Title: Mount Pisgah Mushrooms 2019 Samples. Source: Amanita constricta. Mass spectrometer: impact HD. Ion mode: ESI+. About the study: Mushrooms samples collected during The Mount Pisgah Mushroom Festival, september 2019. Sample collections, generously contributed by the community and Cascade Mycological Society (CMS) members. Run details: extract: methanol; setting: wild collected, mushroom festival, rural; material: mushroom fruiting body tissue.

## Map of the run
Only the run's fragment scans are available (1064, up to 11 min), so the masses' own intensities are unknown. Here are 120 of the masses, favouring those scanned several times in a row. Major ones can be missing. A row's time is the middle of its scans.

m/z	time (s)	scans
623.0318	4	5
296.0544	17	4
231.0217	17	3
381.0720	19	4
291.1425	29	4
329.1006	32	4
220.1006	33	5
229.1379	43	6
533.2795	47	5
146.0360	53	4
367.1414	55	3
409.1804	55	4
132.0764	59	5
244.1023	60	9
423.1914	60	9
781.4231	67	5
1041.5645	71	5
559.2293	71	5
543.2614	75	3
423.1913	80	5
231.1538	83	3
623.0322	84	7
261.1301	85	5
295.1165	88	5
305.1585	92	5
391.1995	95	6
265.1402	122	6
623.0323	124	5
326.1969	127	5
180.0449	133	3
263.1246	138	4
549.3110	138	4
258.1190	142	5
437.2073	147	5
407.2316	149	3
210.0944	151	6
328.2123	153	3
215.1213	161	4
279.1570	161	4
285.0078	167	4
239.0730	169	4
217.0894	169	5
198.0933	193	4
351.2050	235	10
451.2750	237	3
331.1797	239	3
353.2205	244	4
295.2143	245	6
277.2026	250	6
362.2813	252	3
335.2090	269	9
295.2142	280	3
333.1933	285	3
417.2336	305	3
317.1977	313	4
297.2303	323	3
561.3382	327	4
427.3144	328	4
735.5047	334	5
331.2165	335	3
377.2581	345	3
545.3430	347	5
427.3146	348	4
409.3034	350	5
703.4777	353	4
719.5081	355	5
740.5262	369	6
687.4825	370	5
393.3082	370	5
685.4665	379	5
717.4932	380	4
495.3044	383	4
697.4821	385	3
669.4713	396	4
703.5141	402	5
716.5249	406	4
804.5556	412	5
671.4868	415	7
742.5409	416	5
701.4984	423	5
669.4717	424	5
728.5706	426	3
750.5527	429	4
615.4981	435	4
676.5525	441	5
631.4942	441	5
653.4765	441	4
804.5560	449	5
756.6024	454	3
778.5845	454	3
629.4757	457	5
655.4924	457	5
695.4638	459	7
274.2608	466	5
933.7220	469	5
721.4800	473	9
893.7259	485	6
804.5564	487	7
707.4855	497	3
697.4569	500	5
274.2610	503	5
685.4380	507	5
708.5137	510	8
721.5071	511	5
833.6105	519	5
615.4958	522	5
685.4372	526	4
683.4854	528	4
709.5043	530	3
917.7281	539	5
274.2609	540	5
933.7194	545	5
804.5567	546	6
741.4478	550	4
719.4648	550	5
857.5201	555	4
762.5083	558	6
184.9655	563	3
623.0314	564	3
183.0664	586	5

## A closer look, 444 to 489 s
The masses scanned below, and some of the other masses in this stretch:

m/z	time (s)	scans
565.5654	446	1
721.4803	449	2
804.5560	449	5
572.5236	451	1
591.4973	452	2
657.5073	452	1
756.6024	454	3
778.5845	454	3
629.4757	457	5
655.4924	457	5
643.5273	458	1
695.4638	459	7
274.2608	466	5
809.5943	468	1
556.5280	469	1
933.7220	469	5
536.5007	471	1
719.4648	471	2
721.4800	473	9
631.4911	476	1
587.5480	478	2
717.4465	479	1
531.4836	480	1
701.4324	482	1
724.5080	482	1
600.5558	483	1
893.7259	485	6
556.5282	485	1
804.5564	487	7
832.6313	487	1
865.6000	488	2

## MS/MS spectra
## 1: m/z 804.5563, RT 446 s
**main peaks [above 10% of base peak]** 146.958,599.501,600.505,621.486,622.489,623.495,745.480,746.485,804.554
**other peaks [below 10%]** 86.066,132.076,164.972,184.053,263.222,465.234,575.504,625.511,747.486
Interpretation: A weak lead: PC 36:4, C44H80NO8P, [M+Na]+. A better scan would help confirm this. Estimated probability 0.53.
Fragment ions: 164.972 C5H3NaO3P+; 263.222 C14H31O4+; 745.480 C41H71NaO8P+ (C3H9N lost); 804.554 C44H80NNaO8P+ (precursor)

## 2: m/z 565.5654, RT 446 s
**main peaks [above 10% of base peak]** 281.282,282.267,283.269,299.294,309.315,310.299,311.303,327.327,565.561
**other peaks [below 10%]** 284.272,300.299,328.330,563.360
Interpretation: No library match. Ranked ion formulas (unconfirmed): C36H73N2O2+ 0.12.

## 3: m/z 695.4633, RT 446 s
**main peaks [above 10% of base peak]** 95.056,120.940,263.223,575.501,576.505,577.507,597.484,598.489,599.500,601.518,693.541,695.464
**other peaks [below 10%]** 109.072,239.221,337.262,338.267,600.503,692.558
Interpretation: Probably PA 34:2, C37H69O8P, as [M+Na]+. A better scan would help confirm this. Estimated probability 0.85.
Fragment ions: 263.223 C14H31O4+; 575.501 C35H68NaO4+; 597.484 C37H66NaO4+ (H3PO4 lost); 599.500 C37H68NaO4+ (HO4P lost); 695.464 C37H69NaO8P+ (precursor)

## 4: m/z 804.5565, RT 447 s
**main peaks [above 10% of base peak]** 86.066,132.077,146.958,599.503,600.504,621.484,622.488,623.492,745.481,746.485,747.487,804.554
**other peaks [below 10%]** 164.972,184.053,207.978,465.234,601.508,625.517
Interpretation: A weak lead: PC 36:4, C44H80NO8P, [M+Na]+. A better scan would help confirm this. Estimated probability 0.50.
Fragment ions: 164.972 C5H3NaO3P+; 745.481 C41H71NaO8P+ (C3H9N lost); 804.554 C44H80NNaO8P+ (precursor)

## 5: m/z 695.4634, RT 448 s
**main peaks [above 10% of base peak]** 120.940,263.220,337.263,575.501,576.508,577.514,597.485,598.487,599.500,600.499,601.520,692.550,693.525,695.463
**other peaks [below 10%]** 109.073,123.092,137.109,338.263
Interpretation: Probably PA 34:2, C37H69O8P, as [M+Na]+. Estimated probability 0.88.
Fragment ions: 263.220 C14H31O4+; 575.501 C35H68NaO4+; 597.485 C37H66NaO4+ (H3PO4 lost); 599.500 C37H68NaO4+ (HO4P lost); 695.463 C37H69NaO8P+ (precursor)

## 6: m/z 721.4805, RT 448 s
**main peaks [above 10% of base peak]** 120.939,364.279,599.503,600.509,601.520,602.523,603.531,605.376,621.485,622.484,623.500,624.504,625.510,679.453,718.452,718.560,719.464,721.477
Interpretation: Tentative composition C39H71NaO8P+. Estimated probability 0.55.
Fragment ions: 599.503 C37H68NaO4+; 601.520 C37H70NaO4+; 623.500 C39H68NaO4+ (H3PO4 lost); 721.477 C39H71NaO8P+ (precursor)

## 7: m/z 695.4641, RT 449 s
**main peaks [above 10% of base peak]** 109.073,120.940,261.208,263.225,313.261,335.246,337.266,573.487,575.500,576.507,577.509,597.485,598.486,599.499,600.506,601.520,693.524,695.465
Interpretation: Probably PA 34:2, C37H69O8P, as [M+Na]+. Estimated probability 0.87.
Fragment ions: 573.487 C35H66NaO4+; 575.500 C35H68NaO4+; 597.485 C37H66NaO4+ (H3PO4 lost); 599.499 C37H68NaO4+ (HO4P lost); 695.465 C37H69NaO8P+ (precursor)

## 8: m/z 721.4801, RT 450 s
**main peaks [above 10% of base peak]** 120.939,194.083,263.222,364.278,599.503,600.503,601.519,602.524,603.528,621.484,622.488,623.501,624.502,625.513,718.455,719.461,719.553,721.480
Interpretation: Tentative composition C39H71NaO8P+.

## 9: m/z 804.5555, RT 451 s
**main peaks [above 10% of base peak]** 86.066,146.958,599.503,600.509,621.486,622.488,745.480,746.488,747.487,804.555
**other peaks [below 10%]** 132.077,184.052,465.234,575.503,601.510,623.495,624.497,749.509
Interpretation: A weak lead: PC 36:4, C44H80NO8P, [M+Na]+. A better scan would help confirm this. Estimated probability 0.56.
Fragment ions: 745.480 C41H71NaO8P+ (C3H9N lost); 746.488 C41H72NaO8P+•; 804.555 C44H80NNaO8P+ (precursor)

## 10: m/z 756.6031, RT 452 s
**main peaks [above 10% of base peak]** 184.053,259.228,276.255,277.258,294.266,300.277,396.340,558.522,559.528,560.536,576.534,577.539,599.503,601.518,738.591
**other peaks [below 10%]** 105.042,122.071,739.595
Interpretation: Tentative composition C43H82NO9+. A better scan would help confirm this.

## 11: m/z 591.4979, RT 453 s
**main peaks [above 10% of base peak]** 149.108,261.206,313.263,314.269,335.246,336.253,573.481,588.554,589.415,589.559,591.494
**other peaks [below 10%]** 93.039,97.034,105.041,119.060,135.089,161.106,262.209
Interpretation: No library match. No confident formula. Fragments with one fitting formula: 161.106 C10H13N2+, 119.060 C7H7N2+.

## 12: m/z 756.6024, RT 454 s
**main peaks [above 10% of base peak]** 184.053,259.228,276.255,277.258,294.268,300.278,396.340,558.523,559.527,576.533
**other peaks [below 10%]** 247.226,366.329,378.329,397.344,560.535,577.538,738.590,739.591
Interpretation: Tentative composition C43H82NO9+. A better scan would help confirm this.

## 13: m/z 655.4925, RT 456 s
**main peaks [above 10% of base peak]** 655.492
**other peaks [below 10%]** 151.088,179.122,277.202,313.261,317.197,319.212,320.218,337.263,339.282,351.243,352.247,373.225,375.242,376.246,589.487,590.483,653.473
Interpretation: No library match. No confident formula.

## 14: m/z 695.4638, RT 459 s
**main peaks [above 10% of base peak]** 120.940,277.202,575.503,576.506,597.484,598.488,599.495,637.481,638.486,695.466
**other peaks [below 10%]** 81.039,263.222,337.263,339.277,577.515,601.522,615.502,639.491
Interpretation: Ion formula C37H69NaO8P+; adduct and structure open.

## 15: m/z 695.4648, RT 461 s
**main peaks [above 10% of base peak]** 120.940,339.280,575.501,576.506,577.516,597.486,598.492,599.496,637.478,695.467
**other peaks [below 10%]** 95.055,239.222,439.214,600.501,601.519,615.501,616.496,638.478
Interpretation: Probably PA 34:2, C37H69O8P, as [M+Na]+. Estimated probability 0.88.
Fragment ions: 575.501 C35H68NaO4+; 597.486 C37H66NaO4+ (H3PO4 lost); 695.467 C37H69NaO8P+ (precursor)

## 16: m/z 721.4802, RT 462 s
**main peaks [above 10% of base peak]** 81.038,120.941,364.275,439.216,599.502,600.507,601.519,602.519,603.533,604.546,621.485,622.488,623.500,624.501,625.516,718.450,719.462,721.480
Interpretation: Probably PA 36:3, C39H71O8P, as [M+Na]+.

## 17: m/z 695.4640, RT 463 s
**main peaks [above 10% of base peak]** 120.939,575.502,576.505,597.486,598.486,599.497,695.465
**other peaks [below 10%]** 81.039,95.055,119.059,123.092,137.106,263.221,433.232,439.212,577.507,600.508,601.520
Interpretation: Probably PA 34:2, C37H69O8P, as [M+Na]+. Estimated probability 0.89.
Fragment ions: 263.221 C14H31O4+; 433.232 C19H39NaO7P+; 575.502 C35H68NaO4+; 597.486 C37H66NaO4+ (H3PO4 lost); 695.465 C37H69NaO8P+ (precursor)

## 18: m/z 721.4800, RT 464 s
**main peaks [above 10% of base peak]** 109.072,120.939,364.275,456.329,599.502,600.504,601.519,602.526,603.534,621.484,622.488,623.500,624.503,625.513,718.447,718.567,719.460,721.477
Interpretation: Tentative composition C39H71NaO8P+.

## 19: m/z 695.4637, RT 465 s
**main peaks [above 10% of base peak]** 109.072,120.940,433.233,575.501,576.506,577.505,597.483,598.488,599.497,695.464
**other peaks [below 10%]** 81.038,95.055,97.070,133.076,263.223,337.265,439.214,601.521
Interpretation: Probably PA 34:2, C37H69O8P, as [M+Na]+. Estimated probability 0.89.
Fragment ions: 263.223 C14H31O4+; 433.233 C19H39NaO7P+; 575.501 C35H68NaO4+; 597.483 C37H66NaO4+ (H3PO4 lost); 695.464 C37H69NaO8P+ (precursor)

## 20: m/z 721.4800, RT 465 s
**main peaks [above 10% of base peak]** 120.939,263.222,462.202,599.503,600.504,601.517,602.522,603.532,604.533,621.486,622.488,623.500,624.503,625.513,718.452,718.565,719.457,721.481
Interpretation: Tentative composition C39H71NaO8P+.

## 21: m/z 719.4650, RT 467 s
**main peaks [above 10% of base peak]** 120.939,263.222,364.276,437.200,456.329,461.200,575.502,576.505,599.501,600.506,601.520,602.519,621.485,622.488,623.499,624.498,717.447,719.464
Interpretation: Tentative composition C39H69NaO8P+.

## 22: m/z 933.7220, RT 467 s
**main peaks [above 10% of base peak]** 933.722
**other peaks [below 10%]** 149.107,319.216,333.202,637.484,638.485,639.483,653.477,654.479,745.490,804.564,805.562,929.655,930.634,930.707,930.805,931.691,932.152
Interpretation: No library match. No confident formula. Fragments with one fitting formula: 149.107 C9H13N2+.

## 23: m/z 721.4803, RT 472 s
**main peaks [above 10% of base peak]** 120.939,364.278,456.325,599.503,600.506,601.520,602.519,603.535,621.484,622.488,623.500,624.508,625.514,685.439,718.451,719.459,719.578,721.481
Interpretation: Tentative composition C39H71NaO8P+. Estimated probability 0.55.
Fragment ions: 599.503 C37H68NaO4+; 601.520 C37H70NaO4+; 623.500 C39H68NaO4+ (H3PO4 lost); 624.508 C39H69NaO4+•; 625.514 C39H70NaO4+ (HO4P lost); 721.481 C39H71NaO8P+ (precursor)

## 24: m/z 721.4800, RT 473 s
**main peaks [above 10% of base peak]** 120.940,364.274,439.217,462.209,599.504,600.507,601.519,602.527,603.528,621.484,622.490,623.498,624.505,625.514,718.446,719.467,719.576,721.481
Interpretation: Tentative composition C39H71NaO8P+. Estimated probability 0.55.
Fragment ions: 599.504 C37H68NaO4+; 601.519 C37H70NaO4+; 623.498 C39H68NaO4+ (H3PO4 lost); 624.505 C39H69NaO4+•; 625.514 C39H70NaO4+ (HO4P lost); 721.481 C39H71NaO8P+ (precursor)

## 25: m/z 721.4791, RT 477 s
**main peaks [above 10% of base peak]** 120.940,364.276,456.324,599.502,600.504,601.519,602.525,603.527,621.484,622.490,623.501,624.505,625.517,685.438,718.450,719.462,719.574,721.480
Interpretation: Probably PA 36:3, C39H71O8P, as [M+Na]+.

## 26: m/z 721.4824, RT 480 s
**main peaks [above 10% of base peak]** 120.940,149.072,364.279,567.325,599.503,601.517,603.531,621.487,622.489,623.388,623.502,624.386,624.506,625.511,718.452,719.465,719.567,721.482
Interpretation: Tentative composition C39H71NaO8P+.

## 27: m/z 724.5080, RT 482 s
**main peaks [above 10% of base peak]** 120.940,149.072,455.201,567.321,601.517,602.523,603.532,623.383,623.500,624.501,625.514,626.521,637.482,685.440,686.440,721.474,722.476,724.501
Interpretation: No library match. No confident formula.

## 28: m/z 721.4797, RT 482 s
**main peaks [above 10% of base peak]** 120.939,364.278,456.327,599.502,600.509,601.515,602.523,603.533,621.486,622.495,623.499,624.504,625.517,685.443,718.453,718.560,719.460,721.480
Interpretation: Tentative composition C39H71NaO8P+.

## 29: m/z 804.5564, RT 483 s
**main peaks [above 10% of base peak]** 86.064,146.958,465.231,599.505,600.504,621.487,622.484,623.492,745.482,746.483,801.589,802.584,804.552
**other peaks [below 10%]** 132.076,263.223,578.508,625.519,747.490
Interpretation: Tentative composition C44H80NNaO8P+. A better scan would help confirm this.

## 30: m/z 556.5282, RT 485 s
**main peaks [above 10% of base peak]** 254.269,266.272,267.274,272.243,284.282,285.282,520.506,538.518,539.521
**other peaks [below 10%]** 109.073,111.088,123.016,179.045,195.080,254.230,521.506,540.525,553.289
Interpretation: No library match. No confident formula. Mass differences fit H2O to 538.518, 2 H2O to 520.506.

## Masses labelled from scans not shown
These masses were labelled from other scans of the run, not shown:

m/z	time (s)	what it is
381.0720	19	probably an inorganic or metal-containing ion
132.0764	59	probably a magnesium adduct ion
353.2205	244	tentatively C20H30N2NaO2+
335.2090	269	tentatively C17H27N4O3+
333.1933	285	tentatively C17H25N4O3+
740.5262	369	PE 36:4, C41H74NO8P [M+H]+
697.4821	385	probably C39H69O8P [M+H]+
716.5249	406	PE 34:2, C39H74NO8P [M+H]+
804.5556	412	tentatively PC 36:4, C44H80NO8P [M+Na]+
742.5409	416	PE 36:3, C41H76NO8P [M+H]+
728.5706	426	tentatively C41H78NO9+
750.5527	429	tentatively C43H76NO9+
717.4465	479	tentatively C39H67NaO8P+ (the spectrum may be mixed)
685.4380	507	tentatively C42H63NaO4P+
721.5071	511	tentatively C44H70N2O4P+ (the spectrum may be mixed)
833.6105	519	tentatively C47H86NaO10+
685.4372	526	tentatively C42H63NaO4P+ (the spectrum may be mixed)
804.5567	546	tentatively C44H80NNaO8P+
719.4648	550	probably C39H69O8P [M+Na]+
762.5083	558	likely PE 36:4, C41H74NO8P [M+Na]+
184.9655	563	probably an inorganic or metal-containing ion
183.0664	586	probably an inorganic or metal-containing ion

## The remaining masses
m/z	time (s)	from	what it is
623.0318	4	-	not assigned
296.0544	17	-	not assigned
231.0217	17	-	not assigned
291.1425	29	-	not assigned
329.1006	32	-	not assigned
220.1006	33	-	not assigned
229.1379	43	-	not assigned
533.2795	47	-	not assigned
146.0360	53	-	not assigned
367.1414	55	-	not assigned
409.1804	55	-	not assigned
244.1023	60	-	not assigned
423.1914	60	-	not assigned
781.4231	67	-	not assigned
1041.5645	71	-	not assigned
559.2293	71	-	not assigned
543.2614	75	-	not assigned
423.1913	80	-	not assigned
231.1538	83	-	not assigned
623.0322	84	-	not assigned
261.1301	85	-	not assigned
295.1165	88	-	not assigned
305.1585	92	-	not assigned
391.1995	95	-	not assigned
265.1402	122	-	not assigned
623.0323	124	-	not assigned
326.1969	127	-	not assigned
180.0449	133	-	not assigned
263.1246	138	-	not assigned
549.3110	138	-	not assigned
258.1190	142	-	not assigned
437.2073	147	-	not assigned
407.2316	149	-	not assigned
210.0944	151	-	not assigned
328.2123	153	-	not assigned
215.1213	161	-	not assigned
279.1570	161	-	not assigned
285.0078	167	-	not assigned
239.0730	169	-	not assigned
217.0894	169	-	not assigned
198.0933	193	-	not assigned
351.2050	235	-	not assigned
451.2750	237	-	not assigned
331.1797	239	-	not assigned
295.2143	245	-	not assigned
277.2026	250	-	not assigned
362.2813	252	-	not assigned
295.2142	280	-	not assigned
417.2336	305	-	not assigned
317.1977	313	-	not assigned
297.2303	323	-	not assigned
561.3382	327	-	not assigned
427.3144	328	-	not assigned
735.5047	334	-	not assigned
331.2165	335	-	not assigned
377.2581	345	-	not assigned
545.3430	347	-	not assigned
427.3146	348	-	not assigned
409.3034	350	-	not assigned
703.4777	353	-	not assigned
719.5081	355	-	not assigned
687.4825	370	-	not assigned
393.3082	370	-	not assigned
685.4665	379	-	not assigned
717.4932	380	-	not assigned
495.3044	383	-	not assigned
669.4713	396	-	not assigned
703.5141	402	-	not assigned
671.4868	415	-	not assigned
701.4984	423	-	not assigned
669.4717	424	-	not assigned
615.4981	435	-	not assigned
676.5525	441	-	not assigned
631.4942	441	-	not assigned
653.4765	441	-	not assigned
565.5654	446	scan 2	not assigned
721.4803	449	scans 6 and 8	tentatively C39H71NaO8P+
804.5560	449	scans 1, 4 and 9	tentatively PC 36:4, C44H80NO8P [M+Na]+
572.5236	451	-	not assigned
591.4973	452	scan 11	not assigned
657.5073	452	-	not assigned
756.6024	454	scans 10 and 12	tentatively C43H82NO9+
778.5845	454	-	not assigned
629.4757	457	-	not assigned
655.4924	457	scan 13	not assigned
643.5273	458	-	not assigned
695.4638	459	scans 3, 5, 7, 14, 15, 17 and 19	likely PA 34:2, C37H69O8P [M+Na]+
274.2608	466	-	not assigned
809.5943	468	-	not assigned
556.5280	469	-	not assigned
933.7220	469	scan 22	not assigned
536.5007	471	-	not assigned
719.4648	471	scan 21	tentatively C39H69NaO8P+
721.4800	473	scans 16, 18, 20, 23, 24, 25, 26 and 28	likely PA 36:3, C39H71O8P [M+Na]+
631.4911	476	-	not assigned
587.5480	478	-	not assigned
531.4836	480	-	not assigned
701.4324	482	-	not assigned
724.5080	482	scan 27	not assigned
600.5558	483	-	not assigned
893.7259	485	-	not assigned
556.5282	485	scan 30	not assigned
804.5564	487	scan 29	tentatively C44H80NNaO8P+
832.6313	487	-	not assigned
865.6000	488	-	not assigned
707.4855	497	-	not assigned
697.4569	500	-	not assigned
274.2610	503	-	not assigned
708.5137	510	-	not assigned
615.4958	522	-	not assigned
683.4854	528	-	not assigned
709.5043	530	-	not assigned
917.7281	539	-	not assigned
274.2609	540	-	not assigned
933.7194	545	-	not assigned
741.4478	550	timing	probably [M+2Na-H]+ of the molecule that gives 719.4648 (C39H69O8P)
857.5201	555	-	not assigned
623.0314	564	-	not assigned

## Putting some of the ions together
- At 550 s, 2 masses probably come from one molecule, C39H69O8P: 719.4648 [M+Na]+ and 741.4478 [M+2Na-H]+.